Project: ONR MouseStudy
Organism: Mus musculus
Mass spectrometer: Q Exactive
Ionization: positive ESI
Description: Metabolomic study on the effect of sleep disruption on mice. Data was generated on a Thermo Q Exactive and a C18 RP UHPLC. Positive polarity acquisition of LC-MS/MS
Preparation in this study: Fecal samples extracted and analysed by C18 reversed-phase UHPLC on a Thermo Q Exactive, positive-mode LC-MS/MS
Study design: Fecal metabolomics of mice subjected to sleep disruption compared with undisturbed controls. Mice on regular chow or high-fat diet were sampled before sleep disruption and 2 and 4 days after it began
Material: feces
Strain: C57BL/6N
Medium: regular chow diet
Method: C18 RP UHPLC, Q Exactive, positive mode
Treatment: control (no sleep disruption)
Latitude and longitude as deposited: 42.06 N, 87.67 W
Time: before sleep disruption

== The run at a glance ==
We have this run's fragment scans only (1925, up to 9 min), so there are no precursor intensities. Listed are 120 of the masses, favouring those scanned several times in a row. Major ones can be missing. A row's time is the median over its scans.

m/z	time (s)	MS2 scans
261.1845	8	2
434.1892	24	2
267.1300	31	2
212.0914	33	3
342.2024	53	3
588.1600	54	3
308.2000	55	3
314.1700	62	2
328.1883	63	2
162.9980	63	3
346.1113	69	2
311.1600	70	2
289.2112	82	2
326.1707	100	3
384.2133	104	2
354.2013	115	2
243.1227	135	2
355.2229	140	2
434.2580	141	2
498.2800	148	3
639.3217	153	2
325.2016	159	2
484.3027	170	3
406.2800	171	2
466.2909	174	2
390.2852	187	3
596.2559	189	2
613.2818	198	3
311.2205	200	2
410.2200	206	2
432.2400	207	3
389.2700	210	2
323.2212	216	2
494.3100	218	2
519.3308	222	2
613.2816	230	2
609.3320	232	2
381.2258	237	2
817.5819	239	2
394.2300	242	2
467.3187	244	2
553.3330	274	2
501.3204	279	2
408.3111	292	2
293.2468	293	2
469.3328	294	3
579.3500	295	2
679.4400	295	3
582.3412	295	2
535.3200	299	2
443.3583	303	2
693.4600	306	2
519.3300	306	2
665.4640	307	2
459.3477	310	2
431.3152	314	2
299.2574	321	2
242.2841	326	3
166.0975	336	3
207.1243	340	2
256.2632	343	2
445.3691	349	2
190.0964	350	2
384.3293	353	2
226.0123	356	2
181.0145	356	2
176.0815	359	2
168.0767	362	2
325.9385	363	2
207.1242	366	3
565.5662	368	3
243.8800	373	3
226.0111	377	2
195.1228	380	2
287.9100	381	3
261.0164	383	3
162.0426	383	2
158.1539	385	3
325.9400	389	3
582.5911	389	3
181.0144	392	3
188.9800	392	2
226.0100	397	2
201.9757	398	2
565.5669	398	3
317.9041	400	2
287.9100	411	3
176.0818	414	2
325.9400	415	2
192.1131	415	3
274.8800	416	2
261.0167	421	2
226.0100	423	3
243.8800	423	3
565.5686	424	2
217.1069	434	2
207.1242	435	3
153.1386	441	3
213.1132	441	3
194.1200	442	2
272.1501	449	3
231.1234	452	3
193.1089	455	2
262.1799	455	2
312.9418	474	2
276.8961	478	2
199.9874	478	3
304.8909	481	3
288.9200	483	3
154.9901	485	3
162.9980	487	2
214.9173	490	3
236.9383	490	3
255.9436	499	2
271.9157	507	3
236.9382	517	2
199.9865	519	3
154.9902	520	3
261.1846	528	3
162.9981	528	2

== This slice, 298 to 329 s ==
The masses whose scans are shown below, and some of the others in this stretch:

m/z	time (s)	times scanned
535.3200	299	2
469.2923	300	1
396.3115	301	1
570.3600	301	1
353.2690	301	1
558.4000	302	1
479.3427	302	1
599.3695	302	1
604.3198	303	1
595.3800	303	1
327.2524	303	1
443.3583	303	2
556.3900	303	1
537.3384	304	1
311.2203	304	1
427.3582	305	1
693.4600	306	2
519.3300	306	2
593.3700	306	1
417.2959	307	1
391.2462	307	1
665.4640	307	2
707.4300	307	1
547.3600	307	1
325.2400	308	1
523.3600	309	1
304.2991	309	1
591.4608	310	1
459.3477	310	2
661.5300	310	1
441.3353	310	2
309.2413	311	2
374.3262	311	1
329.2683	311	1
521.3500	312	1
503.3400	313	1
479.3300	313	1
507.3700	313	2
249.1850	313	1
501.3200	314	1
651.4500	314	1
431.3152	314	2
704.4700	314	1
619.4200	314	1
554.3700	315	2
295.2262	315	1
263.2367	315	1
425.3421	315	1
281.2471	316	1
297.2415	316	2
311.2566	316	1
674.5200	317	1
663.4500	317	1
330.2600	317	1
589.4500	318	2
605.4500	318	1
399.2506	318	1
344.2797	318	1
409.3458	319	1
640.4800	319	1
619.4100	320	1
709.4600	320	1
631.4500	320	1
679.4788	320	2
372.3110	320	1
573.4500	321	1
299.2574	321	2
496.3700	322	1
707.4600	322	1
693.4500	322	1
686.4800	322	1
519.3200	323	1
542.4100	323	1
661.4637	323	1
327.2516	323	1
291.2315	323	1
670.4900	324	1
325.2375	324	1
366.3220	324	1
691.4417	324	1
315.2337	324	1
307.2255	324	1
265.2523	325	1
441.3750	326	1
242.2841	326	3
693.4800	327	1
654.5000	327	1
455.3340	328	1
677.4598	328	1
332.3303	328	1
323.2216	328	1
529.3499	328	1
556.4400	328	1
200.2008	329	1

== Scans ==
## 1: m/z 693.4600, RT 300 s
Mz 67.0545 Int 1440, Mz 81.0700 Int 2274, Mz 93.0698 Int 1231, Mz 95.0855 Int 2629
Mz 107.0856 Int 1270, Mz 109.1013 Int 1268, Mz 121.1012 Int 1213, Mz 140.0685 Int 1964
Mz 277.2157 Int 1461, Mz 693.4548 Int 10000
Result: Fragments with one fitting formula: 109.1013 C8H13+, 107.0856 C8H11+, 95.0855 C7H11+, 93.0698 C7H9+, 81.0700 C6H9+, 67.0545 C5H7+.

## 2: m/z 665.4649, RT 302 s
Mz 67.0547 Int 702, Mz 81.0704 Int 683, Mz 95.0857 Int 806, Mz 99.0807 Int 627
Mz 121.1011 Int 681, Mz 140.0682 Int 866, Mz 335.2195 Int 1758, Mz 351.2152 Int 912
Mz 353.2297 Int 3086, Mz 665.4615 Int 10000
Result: Ion formula probably C36H66NaO9+. A better scan would help confirm this.
Peak formulas, by exact mass: 67.0547: C5H7+ | 81.0704: C6H9+ | 95.0857: C7H11+ | 99.0807: C6H11O+ | 665.4615: C36H66NaO9+ (precursor)

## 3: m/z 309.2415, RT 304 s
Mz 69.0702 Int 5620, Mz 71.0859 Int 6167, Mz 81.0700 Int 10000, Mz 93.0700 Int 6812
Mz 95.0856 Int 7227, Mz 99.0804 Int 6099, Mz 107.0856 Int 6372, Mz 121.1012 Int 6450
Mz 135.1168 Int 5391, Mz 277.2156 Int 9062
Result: Likely the lipid FA 18:3;O methyl ester (C19H32O3, [M+H]+).
Peak formulas, by exact mass: 69.0702: C5H9+ | 71.0859: C5H11+ | 81.0700: C6H9+ | 93.0700: C7H9+ | 95.0856: C7H11+ | 99.0804: C6H11O+ | 107.0856: C8H11+ | 135.1168: C10H15+ | 277.2156: C18H29O2+ (CH4O lost)

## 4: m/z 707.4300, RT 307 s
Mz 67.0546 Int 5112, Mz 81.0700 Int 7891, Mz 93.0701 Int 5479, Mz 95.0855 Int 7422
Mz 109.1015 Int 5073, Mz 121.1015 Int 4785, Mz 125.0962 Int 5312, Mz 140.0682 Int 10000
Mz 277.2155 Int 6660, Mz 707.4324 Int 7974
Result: Fragments with one fitting formula: 109.1015 C8H13+, 95.0855 C7H11+, 93.0701 C7H9+, 81.0700 C6H9+, 67.0546 C5H7+.

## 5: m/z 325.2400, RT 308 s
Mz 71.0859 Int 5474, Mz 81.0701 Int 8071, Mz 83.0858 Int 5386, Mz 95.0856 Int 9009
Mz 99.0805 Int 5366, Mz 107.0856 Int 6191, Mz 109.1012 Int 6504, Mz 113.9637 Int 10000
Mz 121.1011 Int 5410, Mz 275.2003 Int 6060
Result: Ion formula C19H33O4+; adduct and structure open.
Peak formulas, by exact mass: 71.0859: C5H11+ | 81.0701: C6H9+ | 83.0858: C6H11+ | 95.0856: C7H11+ | 99.0805: C6H11O+ | 107.0856: C8H11+ | 109.1012: C8H13+ | 275.2003: C18H27O2+

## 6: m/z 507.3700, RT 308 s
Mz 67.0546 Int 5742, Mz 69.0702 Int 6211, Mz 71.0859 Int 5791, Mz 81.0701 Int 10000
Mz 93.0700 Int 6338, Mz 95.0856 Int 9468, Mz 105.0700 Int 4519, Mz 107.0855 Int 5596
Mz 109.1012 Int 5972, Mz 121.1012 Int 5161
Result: Fragments with one fitting formula: 109.1012 C8H13+, 107.0855 C8H11+, 105.0700 C8H9+, 95.0856 C7H11+, 93.0700 C7H9+, 81.0701 C6H9+, 71.0859 C5H11+, 69.0702 C5H9+, 67.0546 C5H7+.

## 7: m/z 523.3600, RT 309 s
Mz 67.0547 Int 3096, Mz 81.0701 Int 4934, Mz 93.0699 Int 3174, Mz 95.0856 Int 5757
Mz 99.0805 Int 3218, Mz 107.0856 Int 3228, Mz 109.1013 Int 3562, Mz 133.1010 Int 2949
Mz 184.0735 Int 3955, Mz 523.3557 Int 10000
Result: Fragments with one fitting formula: 109.1013 C8H13+, 107.0856 C8H11+, 95.0856 C7H11+, 93.0699 C7H9+, 81.0701 C6H9+, 67.0547 C5H7+.

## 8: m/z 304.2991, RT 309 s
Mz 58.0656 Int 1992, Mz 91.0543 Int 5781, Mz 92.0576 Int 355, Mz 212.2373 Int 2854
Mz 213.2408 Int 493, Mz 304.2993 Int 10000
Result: [M]+ of C21H38N; probably Benzododecinium, CCCCCCCCCCCC[N+](C)(C)Cc1ccccc1 or a near isomer. Likely class: Benzene and substituted derivatives.
Peak formulas, by exact mass: 58.0656: C3H8N+ | 91.0543: C7H7+ | 212.2373: C14H30N+ (C7H8 lost) | 304.2993: C21H38N+ (precursor)

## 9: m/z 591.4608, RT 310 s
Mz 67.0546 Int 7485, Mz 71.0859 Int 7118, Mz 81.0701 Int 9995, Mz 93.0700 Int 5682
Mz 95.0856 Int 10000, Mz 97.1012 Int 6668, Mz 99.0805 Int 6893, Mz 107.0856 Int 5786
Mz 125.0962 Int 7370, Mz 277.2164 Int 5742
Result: Ion formula probably C36H63O6+.
Peak formulas, by exact mass: 67.0546: C5H7+ | 71.0859: C5H11+ | 81.0701: C6H9+ | 93.0700: C7H9+ | 95.0856: C7H11+ | 97.1012: C7H13+ | 99.0805: C6H11O+ | 107.0856: C8H11+ | 125.0962: C8H13O+ | 277.2164: C18H29O2+
Structure candidates for C36H62O6 [M+H]+, most likely first: CCCCCC1OC1CC=CCCCCCCC(C(=O)O)C(CCCCCCC=CCC1OC1CCCCC)C(=O)O (0.08) | CCCCC=CCCC=CCCCCCCCC(=O)OOOOC(=O)CCCCCCCC=CCCC=CCCCC (0.03) | none of these (0.89)

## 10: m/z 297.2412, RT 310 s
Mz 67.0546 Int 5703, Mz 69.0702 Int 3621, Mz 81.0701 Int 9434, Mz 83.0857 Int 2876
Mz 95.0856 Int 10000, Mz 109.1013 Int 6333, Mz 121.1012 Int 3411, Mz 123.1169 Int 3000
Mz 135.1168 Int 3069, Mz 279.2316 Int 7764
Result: Ion formula C18H33O3+; adduct and structure open.
Peak formulas, by exact mass: 67.0546: C5H7+ | 69.0702: C5H9+ | 81.0701: C6H9+ | 83.0857: C6H11+ | 95.0856: C7H11+ | 109.1013: C8H13+ | 123.1169: C9H15+ | 135.1168: C10H15+ | 279.2316: C18H31O2+ (H2O lost)

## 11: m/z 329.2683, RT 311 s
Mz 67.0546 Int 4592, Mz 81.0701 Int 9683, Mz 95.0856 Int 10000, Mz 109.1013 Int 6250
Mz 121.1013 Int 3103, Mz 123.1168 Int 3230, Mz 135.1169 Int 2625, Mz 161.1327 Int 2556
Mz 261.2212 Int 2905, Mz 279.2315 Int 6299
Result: C19H37O4+; most likely C19H36O4 as [M+H]+. No structure assigned.
Peak formulas, by exact mass: 67.0546: C5H7+ | 81.0701: C6H9+ | 95.0856: C7H11+ | 109.1013: C8H13+ | 123.1168: C9H15+ | 135.1169: C10H15+ | 161.1327: C12H17+ | 261.2212: C18H29O+ | 279.2315: C18H31O2+

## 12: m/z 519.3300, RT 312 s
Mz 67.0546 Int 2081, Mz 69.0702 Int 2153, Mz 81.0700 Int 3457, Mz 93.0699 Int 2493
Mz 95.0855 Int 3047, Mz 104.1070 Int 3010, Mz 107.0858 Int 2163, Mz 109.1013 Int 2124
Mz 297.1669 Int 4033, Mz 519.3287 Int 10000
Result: Ion formula probably C25H52KO8+. Another ion of the same compound would help confirm this.
Peak formulas, by exact mass: 67.0546: C5H7+ | 69.0702: C5H9+ | 81.0700: C6H9+ | 93.0699: C7H9+ | 95.0855: C7H11+ | 107.0858: C8H11+ | 109.1013: C8H13+ | 519.3287: C25H52KO8+ (precursor)

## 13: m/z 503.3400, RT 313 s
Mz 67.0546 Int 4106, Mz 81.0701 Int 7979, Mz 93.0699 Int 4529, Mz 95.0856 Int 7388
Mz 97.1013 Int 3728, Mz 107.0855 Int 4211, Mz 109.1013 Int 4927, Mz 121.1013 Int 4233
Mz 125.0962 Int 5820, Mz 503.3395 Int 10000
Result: Ion formula C30H47O6+; adduct and structure open. Another ion of the same compound would help confirm this.
Peak formulas, by exact mass: 67.0546: C5H7+ | 81.0701: C6H9+ | 93.0699: C7H9+ | 95.0856: C7H11+ | 97.1013: C7H13+ | 107.0855: C8H11+ | 109.1013: C8H13+ | 125.0962: C8H13O+ | 503.3395: C30H47O6+ (precursor)

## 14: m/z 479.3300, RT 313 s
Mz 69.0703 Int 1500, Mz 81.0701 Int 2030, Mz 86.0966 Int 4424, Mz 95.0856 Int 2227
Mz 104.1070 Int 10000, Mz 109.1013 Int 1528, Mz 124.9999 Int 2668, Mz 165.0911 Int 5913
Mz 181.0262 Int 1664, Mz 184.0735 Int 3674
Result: Fragments with one fitting formula: 109.1013 C8H13+, 104.1070 C5H14NO+, 95.0856 C7H11+, 86.0966 C5H12N+, 81.0701 C6H9+, 69.0703 C5H9+. Often a marker: 104.1070 (choline); isomers are possible.

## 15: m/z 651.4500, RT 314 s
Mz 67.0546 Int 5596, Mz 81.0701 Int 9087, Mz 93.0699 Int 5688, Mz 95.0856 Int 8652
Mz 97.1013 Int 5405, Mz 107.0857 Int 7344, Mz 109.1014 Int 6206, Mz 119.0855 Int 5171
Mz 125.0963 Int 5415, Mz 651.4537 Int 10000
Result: Fragments with one fitting formula: 119.0855 C9H11+, 109.1014 C8H13+, 107.0857 C8H11+, 97.1013 C7H13+, 95.0856 C7H11+, 93.0699 C7H9+, 81.0701 C6H9+, 67.0546 C5H7+. Tentative formulas, best first: C37H63O9+, score 0.09.

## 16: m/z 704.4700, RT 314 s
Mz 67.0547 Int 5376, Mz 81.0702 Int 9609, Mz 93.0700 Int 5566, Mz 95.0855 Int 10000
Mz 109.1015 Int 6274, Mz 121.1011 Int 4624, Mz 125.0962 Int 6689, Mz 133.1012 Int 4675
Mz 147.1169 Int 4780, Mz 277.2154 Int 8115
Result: Fragments with one fitting formula: 147.1169 C11H15+, 109.1015 C8H13+, 95.0855 C7H11+, 93.0700 C7H9+, 81.0702 C6H9+, 67.0547 C5H7+. Tentative formulas, best first: C40H66NO9+, score 0.12.

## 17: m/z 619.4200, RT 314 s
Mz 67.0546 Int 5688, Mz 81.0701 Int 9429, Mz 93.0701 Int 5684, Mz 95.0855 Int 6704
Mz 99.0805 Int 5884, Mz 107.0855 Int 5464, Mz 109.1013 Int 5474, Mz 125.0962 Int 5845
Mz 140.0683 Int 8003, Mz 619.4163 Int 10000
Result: Ion formula C36H59O8+; adduct and structure open.
Peak formulas, by exact mass: 67.0546: C5H7+ | 81.0701: C6H9+ | 93.0701: C7H9+ | 95.0855: C7H11+ | 99.0805: C6H11O+ | 107.0855: C8H11+ | 109.1013: C8H13+ | 125.0962: C8H13O+ | 619.4163: C36H59O8+ (precursor)

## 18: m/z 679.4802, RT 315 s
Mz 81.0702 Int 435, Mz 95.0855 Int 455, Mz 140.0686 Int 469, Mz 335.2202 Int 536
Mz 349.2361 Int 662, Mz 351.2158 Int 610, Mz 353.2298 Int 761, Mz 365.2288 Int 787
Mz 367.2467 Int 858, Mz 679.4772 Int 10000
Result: Fragments with one fitting formula: 95.0855 C7H11+, 81.0702 C6H9+. Tentative formulas, best first: C39H67O9+, score 0.24.

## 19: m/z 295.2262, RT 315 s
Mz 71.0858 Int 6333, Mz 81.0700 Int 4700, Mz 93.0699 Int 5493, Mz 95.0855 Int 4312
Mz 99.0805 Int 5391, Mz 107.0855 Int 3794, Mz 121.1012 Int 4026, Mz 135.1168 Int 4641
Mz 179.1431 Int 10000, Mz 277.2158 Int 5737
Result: Ion formula C18H31O3+; adduct and structure open. Likely class: Fatty Acyls.
Peak formulas, by exact mass: 71.0858: C5H11+ | 81.0700: C6H9+ | 93.0699: C7H9+ | 95.0855: C7H11+ | 99.0805: C6H11O+ | 107.0855: C8H11+ | 135.1168: C10H15+ | 179.1431: C12H19O+ | 277.2158: C18H29O2+ (H2O lost)

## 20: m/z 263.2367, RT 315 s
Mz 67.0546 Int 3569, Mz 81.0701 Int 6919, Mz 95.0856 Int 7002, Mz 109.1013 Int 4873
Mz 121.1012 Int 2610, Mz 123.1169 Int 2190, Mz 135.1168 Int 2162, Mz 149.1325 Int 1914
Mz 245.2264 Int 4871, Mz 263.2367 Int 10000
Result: Ion formula C18H31O+; adduct and structure open.
Peak formulas, by exact mass: 67.0546: C5H7+ | 81.0701: C6H9+ | 95.0856: C7H11+ | 109.1013: C8H13+ | 123.1169: C9H15+ | 135.1168: C10H15+ | 149.1325: C11H17+ | 245.2264: C18H29+ (H2O lost) | 263.2367: C18H31O+ (precursor)

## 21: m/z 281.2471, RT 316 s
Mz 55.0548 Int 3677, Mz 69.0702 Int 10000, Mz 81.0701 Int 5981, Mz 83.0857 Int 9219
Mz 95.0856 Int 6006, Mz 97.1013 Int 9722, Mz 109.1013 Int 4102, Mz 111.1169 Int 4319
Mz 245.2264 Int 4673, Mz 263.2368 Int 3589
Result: Ion formula C18H33O2+; adduct and structure open. Likely class: Fatty Acyls.
Peak formulas, by exact mass: 55.0548: C4H7+ | 69.0702: C5H9+ | 81.0701: C6H9+ | 83.0857: C6H11+ | 95.0856: C7H11+ | 97.1013: C7H13+ | 109.1013: C8H13+ | 111.1169: C8H15+ | 245.2264: C18H29+ (2 H2O lost) | 263.2368: C18H31O+ (H2O lost)

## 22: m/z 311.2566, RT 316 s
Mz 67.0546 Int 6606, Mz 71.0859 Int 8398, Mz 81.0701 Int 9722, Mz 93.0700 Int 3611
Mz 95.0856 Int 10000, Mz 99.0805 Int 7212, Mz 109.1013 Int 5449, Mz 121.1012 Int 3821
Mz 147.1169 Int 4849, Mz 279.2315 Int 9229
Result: Appears at about the same time as scan 11, and together they fit one molecule, C19H36O4, as [M+H]+ there and [M+H-H2O]+ here. The ion is then C19H35O3+.
Peak formulas, by exact mass: 67.0546: C5H7+ | 71.0859: C5H11+ | 81.0701: C6H9+ | 93.0700: C7H9+ | 95.0856: C7H11+ | 99.0805: C6H11O+ | 109.1013: C8H13+ | 147.1169: C11H15+ | 279.2315: C18H31O2+ (CH4O lost)

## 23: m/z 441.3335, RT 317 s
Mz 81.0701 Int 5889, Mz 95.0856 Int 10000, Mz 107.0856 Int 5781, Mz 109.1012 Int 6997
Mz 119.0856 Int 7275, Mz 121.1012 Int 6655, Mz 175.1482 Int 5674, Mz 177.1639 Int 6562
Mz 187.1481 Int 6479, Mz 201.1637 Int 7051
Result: Level 3: related to the [M+H-2H2O]+ ion of Obeticholic acid, CCC1C(O)C2C3CCC(C(C)CCC(=O)O)C3(C)CCC2C2(C)CCC(O)CC12, with +C3H4O (+56.0262 Da). That gives C29H45O3+. Treat the relationship as a lead only.
Peak formulas, by exact mass: 81.0701: C6H9+ | 95.0856: C7H11+ | 107.0856: C8H11+ | 109.1012: C8H13+ | 119.0856: C9H11+ | 175.1482: C13H19+ | 177.1639: C13H21+ | 187.1481: C14H19+ | 201.1637: C15H21+

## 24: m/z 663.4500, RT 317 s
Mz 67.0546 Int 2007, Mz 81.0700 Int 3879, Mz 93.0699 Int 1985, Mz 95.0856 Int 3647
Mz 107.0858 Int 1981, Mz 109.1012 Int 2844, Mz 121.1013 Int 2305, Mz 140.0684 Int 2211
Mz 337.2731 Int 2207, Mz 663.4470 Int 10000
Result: Best formula C38H62O9 as [M+H]+; not identified further.
Peak formulas, by exact mass: 67.0546: C5H7+ | 81.0700: C6H9+ | 93.0699: C7H9+ | 95.0856: C7H11+ | 107.0858: C8H11+ | 109.1012: C8H13+ | 337.2731: C21H37O3+ | 663.4470: C38H63O9+ (precursor)

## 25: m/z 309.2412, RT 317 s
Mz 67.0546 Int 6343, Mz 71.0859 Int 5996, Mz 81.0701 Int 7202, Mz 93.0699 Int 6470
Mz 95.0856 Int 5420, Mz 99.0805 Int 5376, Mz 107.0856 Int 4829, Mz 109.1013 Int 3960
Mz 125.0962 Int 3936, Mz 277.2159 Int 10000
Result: Ion formula C19H33O3+; adduct and structure open. Likely class: Fatty Acyls.
Peak formulas, by exact mass: 67.0546: C5H7+ | 71.0859: C5H11+ | 81.0701: C6H9+ | 93.0699: C7H9+ | 95.0856: C7H11+ | 99.0805: C6H11O+ | 107.0856: C8H11+ | 109.1013: C8H13+ | 125.0962: C8H13O+ | 277.2159: C18H29O2+ (CH4O lost)

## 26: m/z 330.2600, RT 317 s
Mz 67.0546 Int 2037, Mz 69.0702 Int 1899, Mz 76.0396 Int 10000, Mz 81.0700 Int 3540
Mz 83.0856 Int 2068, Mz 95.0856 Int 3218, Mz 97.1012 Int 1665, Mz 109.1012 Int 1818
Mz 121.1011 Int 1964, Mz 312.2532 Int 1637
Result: Fragments with one fitting formula: 109.1012 C8H13+, 97.1012 C7H13+, 95.0856 C7H11+, 83.0856 C6H11+, 81.0700 C6H9+, 76.0396 C2H6NO2+, 69.0702 C5H9+, 67.0546 C5H7+.

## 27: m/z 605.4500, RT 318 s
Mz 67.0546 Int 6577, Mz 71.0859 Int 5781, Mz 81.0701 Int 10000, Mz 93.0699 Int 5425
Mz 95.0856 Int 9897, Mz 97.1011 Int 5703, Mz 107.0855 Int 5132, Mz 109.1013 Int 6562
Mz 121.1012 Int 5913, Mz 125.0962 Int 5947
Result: Fragments with one fitting formula: 109.1013 C8H13+, 107.0855 C8H11+, 97.1011 C7H13+, 95.0856 C7H11+, 93.0699 C7H9+, 81.0701 C6H9+, 71.0859 C5H11+, 67.0546 C5H7+. Tentative formulas, best first: C35H61N2O6+, score 0.10.

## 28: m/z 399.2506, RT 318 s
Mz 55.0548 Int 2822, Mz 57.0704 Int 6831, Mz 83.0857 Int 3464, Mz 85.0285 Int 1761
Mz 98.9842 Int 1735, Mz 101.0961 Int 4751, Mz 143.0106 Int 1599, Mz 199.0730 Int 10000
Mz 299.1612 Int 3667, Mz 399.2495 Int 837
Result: Best structure, with high confidence: Tri(butoxyethyl)phosphate, CCCCOCCOP(=O)(OCCOCCCC)OCCOCCCC (C18H39O7P, [M+H]+). Likely class: Organic phosphoric acids and derivatives.
Peak formulas, by exact mass: 55.0548: C4H7+ | 57.0704: C4H9+ from *CCCC | 83.0857: C6H11+ | 85.0285: C4H5O2+ | 98.9842: H4O4P+ | 101.0961: C6H13O+ from *CCOCCCC | 143.0106: C2H8O5P+ | 199.0730: C6H16O5P+ | 299.1612: C12H28O6P+ from *OP(=O)(OCCOCCCC)OCCOCCCC | 399.2495: C18H40O7P+ (precursor)
Structure candidates for C18H39O7P [M+H]+, most likely first: Tri(butoxyethyl)phosphate, CCCCOCCOP(=O)(OCCOCCCC)OCCOCCCC (0.95) | none of these (0.05)

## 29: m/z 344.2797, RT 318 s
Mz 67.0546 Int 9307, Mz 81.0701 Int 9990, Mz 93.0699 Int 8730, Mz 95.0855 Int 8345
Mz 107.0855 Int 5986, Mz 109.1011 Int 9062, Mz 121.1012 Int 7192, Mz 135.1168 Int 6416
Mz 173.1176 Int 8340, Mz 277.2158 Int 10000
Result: C19H38NO4+; most likely C19H34O4 as [M+NH4]+. No structure assigned. Likely class: Fatty Acyls.
Peak formulas, by exact mass: 67.0546: C5H7+ | 81.0701: C6H9+ | 93.0699: C7H9+ | 95.0855: C7H11+ | 107.0855: C8H11+ | 109.1011: C8H13+ | 135.1168: C10H15+ | 173.1176: C9H17O3+ | 277.2158: C18H29O2+

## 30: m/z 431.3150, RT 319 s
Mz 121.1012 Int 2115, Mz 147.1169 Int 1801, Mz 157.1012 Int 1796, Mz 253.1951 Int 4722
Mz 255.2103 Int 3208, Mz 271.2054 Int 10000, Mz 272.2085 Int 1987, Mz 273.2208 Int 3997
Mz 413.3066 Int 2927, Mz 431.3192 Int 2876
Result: Ion formula C27H43O4+; adduct and structure open. Likely class: Steroids and steroid derivatives.
Peak formulas, by exact mass: 147.1169: C11H15+ | 157.1012: C12H13+ | 253.1951: C19H25+ | 255.2103: C19H27+ | 271.2054: C19H27O+ | 273.2208: C19H29O+ | 413.3066: C27H41O3+ (H2O lost) | 431.3192: C27H43O4+ (precursor)

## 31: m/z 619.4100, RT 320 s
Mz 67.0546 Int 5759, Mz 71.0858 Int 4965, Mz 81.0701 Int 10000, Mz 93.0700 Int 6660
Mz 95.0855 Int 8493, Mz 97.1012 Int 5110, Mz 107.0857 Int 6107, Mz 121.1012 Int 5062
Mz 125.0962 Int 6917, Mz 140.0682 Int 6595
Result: Fragments with one fitting formula: 107.0857 C8H11+, 97.1012 C7H13+, 95.0855 C7H11+, 93.0700 C7H9+, 81.0701 C6H9+, 71.0858 C5H11+, 67.0546 C5H7+.

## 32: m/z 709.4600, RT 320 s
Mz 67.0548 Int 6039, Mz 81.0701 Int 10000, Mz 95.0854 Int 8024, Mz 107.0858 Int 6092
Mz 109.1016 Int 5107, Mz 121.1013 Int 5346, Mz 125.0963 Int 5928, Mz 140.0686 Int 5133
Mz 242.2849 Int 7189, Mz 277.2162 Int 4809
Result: Fragments with one fitting formula: 109.1016 C8H13+, 107.0858 C8H11+, 95.0854 C7H11+, 81.0701 C6H9+, 67.0548 C5H7+.

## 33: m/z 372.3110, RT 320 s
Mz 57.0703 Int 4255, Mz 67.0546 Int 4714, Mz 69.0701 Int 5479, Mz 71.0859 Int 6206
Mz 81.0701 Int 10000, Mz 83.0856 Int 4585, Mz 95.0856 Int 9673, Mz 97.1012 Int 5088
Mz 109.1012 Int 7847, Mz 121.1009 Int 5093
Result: C21H42NO4+; most likely C21H38O4 as [M+NH4]+. No structure assigned. Likely class: Fatty Acyls.
Peak formulas, by exact mass: 57.0703: C4H9+ | 67.0546: C5H7+ | 69.0701: C5H9+ | 71.0859: C5H11+ | 81.0701: C6H9+ | 83.0856: C6H11+ | 95.0856: C7H11+ | 97.1012: C7H13+ | 109.1012: C8H13+

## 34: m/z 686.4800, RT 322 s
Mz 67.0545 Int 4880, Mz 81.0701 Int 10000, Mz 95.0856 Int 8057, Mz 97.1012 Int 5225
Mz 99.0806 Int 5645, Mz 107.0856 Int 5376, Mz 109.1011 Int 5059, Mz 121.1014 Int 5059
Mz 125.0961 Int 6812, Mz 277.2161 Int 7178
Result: Fragments with one fitting formula: 109.1011 C8H13+, 107.0856 C8H11+, 97.1012 C7H13+, 95.0856 C7H11+, 81.0701 C6H9+, 67.0545 C5H7+. Tentative formulas, best first: C37H69NO8P+, score 0.09.

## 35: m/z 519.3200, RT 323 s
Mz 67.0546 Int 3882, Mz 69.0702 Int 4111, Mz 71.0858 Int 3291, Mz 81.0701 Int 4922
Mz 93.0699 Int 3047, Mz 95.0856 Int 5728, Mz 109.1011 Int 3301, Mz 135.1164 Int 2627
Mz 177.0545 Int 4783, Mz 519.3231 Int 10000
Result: Fragments with one fitting formula: 135.1164 C10H15+, 109.1011 C8H13+, 95.0856 C7H11+, 93.0699 C7H9+, 81.0701 C6H9+, 71.0858 C5H11+, 69.0702 C5H9+, 67.0546 C5H7+.

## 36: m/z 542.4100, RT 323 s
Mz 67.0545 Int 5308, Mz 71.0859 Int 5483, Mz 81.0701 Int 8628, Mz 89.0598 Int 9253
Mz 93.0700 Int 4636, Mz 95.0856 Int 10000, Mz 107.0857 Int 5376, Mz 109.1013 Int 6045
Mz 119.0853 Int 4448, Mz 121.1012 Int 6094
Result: Ion formula probably C30H56NO7+.
Peak formulas, by exact mass: 67.0545: C5H7+ | 71.0859: C5H11+ | 81.0701: C6H9+ | 93.0700: C7H9+ | 95.0856: C7H11+ | 107.0857: C8H11+ | 109.1013: C8H13+ | 119.0853: C9H11+

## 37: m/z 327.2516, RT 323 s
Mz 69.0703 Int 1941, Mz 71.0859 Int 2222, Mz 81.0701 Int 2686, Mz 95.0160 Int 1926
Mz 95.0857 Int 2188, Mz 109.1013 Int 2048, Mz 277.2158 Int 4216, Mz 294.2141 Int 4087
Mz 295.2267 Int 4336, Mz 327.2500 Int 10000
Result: Comes out with scan 29, and together they fit one molecule, C19H34O4, as [M+NH4]+ there and [M+H]+ here. Without that clue: Losses from the precursor: CH4O to 295.2267. Fragments with one fitting formula: 109.1013 C8H13+, 95.0857 C7H11+, 81.0701 C6H9+, 71.0859 C5H11+, 69.0703 C5H9+.

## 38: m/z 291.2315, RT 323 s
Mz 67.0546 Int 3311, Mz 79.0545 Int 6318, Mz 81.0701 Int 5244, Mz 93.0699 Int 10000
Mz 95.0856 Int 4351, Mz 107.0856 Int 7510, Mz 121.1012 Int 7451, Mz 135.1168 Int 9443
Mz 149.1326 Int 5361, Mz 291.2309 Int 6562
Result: Ion formula C19H31O2+; adduct and structure open. Likely class: Fatty Acyls.
Peak formulas, by exact mass: 67.0546: C5H7+ | 79.0545: C6H7+ | 81.0701: C6H9+ | 93.0699: C7H9+ | 95.0856: C7H11+ | 107.0856: C8H11+ | 135.1168: C10H15+ | 149.1326: C11H17+ | 291.2309: C19H31O2+ (precursor)

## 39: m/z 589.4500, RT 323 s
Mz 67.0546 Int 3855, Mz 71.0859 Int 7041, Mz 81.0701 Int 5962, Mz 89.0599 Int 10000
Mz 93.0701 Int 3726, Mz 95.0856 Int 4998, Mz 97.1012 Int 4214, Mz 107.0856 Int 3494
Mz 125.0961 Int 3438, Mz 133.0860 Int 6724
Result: Ion formula C36H61O6+; adduct and structure open.
Peak formulas, by exact mass: 67.0546: C5H7+ | 71.0859: C5H11+ | 81.0701: C6H9+ | 93.0701: C7H9+ | 95.0856: C7H11+ | 97.1012: C7H13+ | 107.0856: C8H11+ | 125.0961: C8H13O+

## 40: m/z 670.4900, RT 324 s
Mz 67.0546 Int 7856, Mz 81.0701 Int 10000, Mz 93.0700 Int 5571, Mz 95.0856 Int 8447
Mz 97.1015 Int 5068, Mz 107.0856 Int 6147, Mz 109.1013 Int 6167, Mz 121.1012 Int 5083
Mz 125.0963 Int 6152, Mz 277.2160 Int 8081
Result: Fragments with one fitting formula: 109.1013 C8H13+, 107.0856 C8H11+, 97.1015 C7H13+, 95.0856 C7H11+, 93.0700 C7H9+, 81.0701 C6H9+, 67.0546 C5H7+. Tentative formulas, best first: C37H68NO9+, score 0.26.

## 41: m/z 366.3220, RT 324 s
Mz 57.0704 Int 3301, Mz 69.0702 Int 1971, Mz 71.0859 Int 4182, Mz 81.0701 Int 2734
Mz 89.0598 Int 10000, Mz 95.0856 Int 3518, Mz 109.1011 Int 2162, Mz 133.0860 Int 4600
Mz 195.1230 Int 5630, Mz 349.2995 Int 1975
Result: C19H44NO5+; most likely C19H40O5 as [M+NH4]+. No structure assigned. Likely class: Organooxygen compounds.
Peak formulas, by exact mass: 57.0704: C4H9+ | 69.0702: C5H9+ | 71.0859: C5H11+ | 81.0701: C6H9+ | 95.0856: C7H11+ | 109.1011: C8H13+ | 195.1230: C8H19O5+
Structure candidates for C19H40O5 [M+NH4]+, most likely first: 2-[2-[2-(2-undecoxyethoxy)ethoxy]ethoxy]ethanol, CCCCCCCCCCCOCCOCCOCCOCCO (0.31) | none of these (0.69)

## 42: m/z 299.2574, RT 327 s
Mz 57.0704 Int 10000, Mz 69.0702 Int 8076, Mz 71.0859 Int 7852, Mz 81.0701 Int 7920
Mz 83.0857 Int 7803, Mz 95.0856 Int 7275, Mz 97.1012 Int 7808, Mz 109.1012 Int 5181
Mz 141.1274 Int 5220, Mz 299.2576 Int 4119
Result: Ion formula C18H35O3+; adduct and structure open. Likely class: Fatty Acyls.
Peak formulas, by exact mass: 57.0704: C4H9+ | 69.0702: C5H9+ | 71.0859: C5H11+ | 81.0701: C6H9+ | 83.0857: C6H11+ | 95.0856: C7H11+ | 97.1012: C7H13+ | 109.1012: C8H13+ | 141.1274: C9H17O+ | 299.2576: C18H35O3+ (precursor)

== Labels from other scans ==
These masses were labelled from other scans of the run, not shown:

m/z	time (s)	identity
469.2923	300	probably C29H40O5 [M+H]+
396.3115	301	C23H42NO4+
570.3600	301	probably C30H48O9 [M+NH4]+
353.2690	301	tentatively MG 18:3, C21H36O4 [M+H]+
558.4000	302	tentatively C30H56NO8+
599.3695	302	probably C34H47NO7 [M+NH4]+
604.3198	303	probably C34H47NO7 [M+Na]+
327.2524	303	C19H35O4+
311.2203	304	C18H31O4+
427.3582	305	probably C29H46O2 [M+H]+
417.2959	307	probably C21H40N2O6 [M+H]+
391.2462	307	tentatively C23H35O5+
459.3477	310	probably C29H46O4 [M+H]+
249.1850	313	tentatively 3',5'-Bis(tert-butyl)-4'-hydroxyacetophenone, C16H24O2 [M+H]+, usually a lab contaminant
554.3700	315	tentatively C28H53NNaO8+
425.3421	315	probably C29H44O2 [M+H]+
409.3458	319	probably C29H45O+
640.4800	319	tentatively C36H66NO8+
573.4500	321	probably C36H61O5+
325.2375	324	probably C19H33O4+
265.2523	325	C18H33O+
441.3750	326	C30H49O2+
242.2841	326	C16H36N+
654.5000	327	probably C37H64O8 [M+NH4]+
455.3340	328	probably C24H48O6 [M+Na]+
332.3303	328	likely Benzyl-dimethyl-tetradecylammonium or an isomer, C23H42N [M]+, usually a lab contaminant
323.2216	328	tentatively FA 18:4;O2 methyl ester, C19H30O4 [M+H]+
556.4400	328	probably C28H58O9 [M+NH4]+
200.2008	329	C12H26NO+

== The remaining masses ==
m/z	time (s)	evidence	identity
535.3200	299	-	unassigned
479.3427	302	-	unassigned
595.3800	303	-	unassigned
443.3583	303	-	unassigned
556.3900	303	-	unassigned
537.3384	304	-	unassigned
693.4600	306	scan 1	unassigned
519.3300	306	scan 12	tentatively C25H52KO8+
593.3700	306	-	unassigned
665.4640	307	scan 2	tentatively C36H66NaO9+
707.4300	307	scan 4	unassigned
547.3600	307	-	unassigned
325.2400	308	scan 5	C19H33O4+
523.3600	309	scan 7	unassigned
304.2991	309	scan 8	likely Benzododecinium or an isomer, C21H38N [M]+, usually a lab contaminant
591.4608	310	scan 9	tentatively C36H63O6+
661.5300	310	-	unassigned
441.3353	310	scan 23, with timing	probably [M+H-H2O]+ of the molecule that gives 459.3477 (C29H46O4)
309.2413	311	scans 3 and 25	likely FA 18:3;O methyl ester, C19H32O3 [M+H]+
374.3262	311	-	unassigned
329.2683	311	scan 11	probably C19H36O4 [M+H]+
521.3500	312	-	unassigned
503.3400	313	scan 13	probably C30H47O6+
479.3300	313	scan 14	unassigned
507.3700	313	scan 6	unassigned
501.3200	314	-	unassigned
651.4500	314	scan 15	unassigned
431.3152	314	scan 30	C27H43O4+
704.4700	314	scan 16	unassigned
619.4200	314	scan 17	C36H59O8+
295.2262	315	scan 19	C18H31O3+
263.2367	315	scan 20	C18H31O+
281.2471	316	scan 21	C18H33O2+
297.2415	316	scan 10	C18H33O3+
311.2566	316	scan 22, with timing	probably [M+H-H2O]+ of the molecule that gives 329.2683 (C19H36O4)
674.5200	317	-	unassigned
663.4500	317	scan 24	probably C38H62O9 [M+H]+
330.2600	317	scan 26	unassigned
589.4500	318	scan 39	C36H61O6+
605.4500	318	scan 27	unassigned
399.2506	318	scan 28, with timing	Tri(butoxyethyl)phosphate, C18H39O7P [M+H]+, usually a lab contaminant, though it may just be [M+2Na-H]+ of the molecule that gives 372.3110 (C21H38O4)
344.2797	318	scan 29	probably C19H34O4 [M+NH4]+
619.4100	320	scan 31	unassigned
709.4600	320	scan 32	unassigned
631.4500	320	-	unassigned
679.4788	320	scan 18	unassigned
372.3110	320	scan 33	probably C21H38O4 [M+NH4]+
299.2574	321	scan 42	C18H35O3+
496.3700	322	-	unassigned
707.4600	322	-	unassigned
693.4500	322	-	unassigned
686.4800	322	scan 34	unassigned
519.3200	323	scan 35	unassigned
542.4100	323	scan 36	tentatively C30H56NO7+
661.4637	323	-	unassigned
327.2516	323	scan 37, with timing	probably [M+H]+ of the molecule that gives 344.2797 (C19H34O4)
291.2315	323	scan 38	C19H31O2+
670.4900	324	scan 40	unassigned
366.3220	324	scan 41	probably C19H40O5 [M+NH4]+
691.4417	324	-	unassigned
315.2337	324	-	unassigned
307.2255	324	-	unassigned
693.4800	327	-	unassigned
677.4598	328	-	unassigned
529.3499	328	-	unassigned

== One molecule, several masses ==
- At 310 s, 2 masses probably come from one molecule, C29H46O4: 459.3477 [M+H]+ and 441.3353 [M+H-H2O]+.
- At 311 s, 2 masses probably come from one molecule, C19H36O4: 329.2683 [M+H]+ and 311.2566 [M+H-H2O]+.
- At 318 s, 2 masses probably come from one molecule, C19H34O4: 344.2797 [M+NH4]+ and 327.2516 [M+H]+.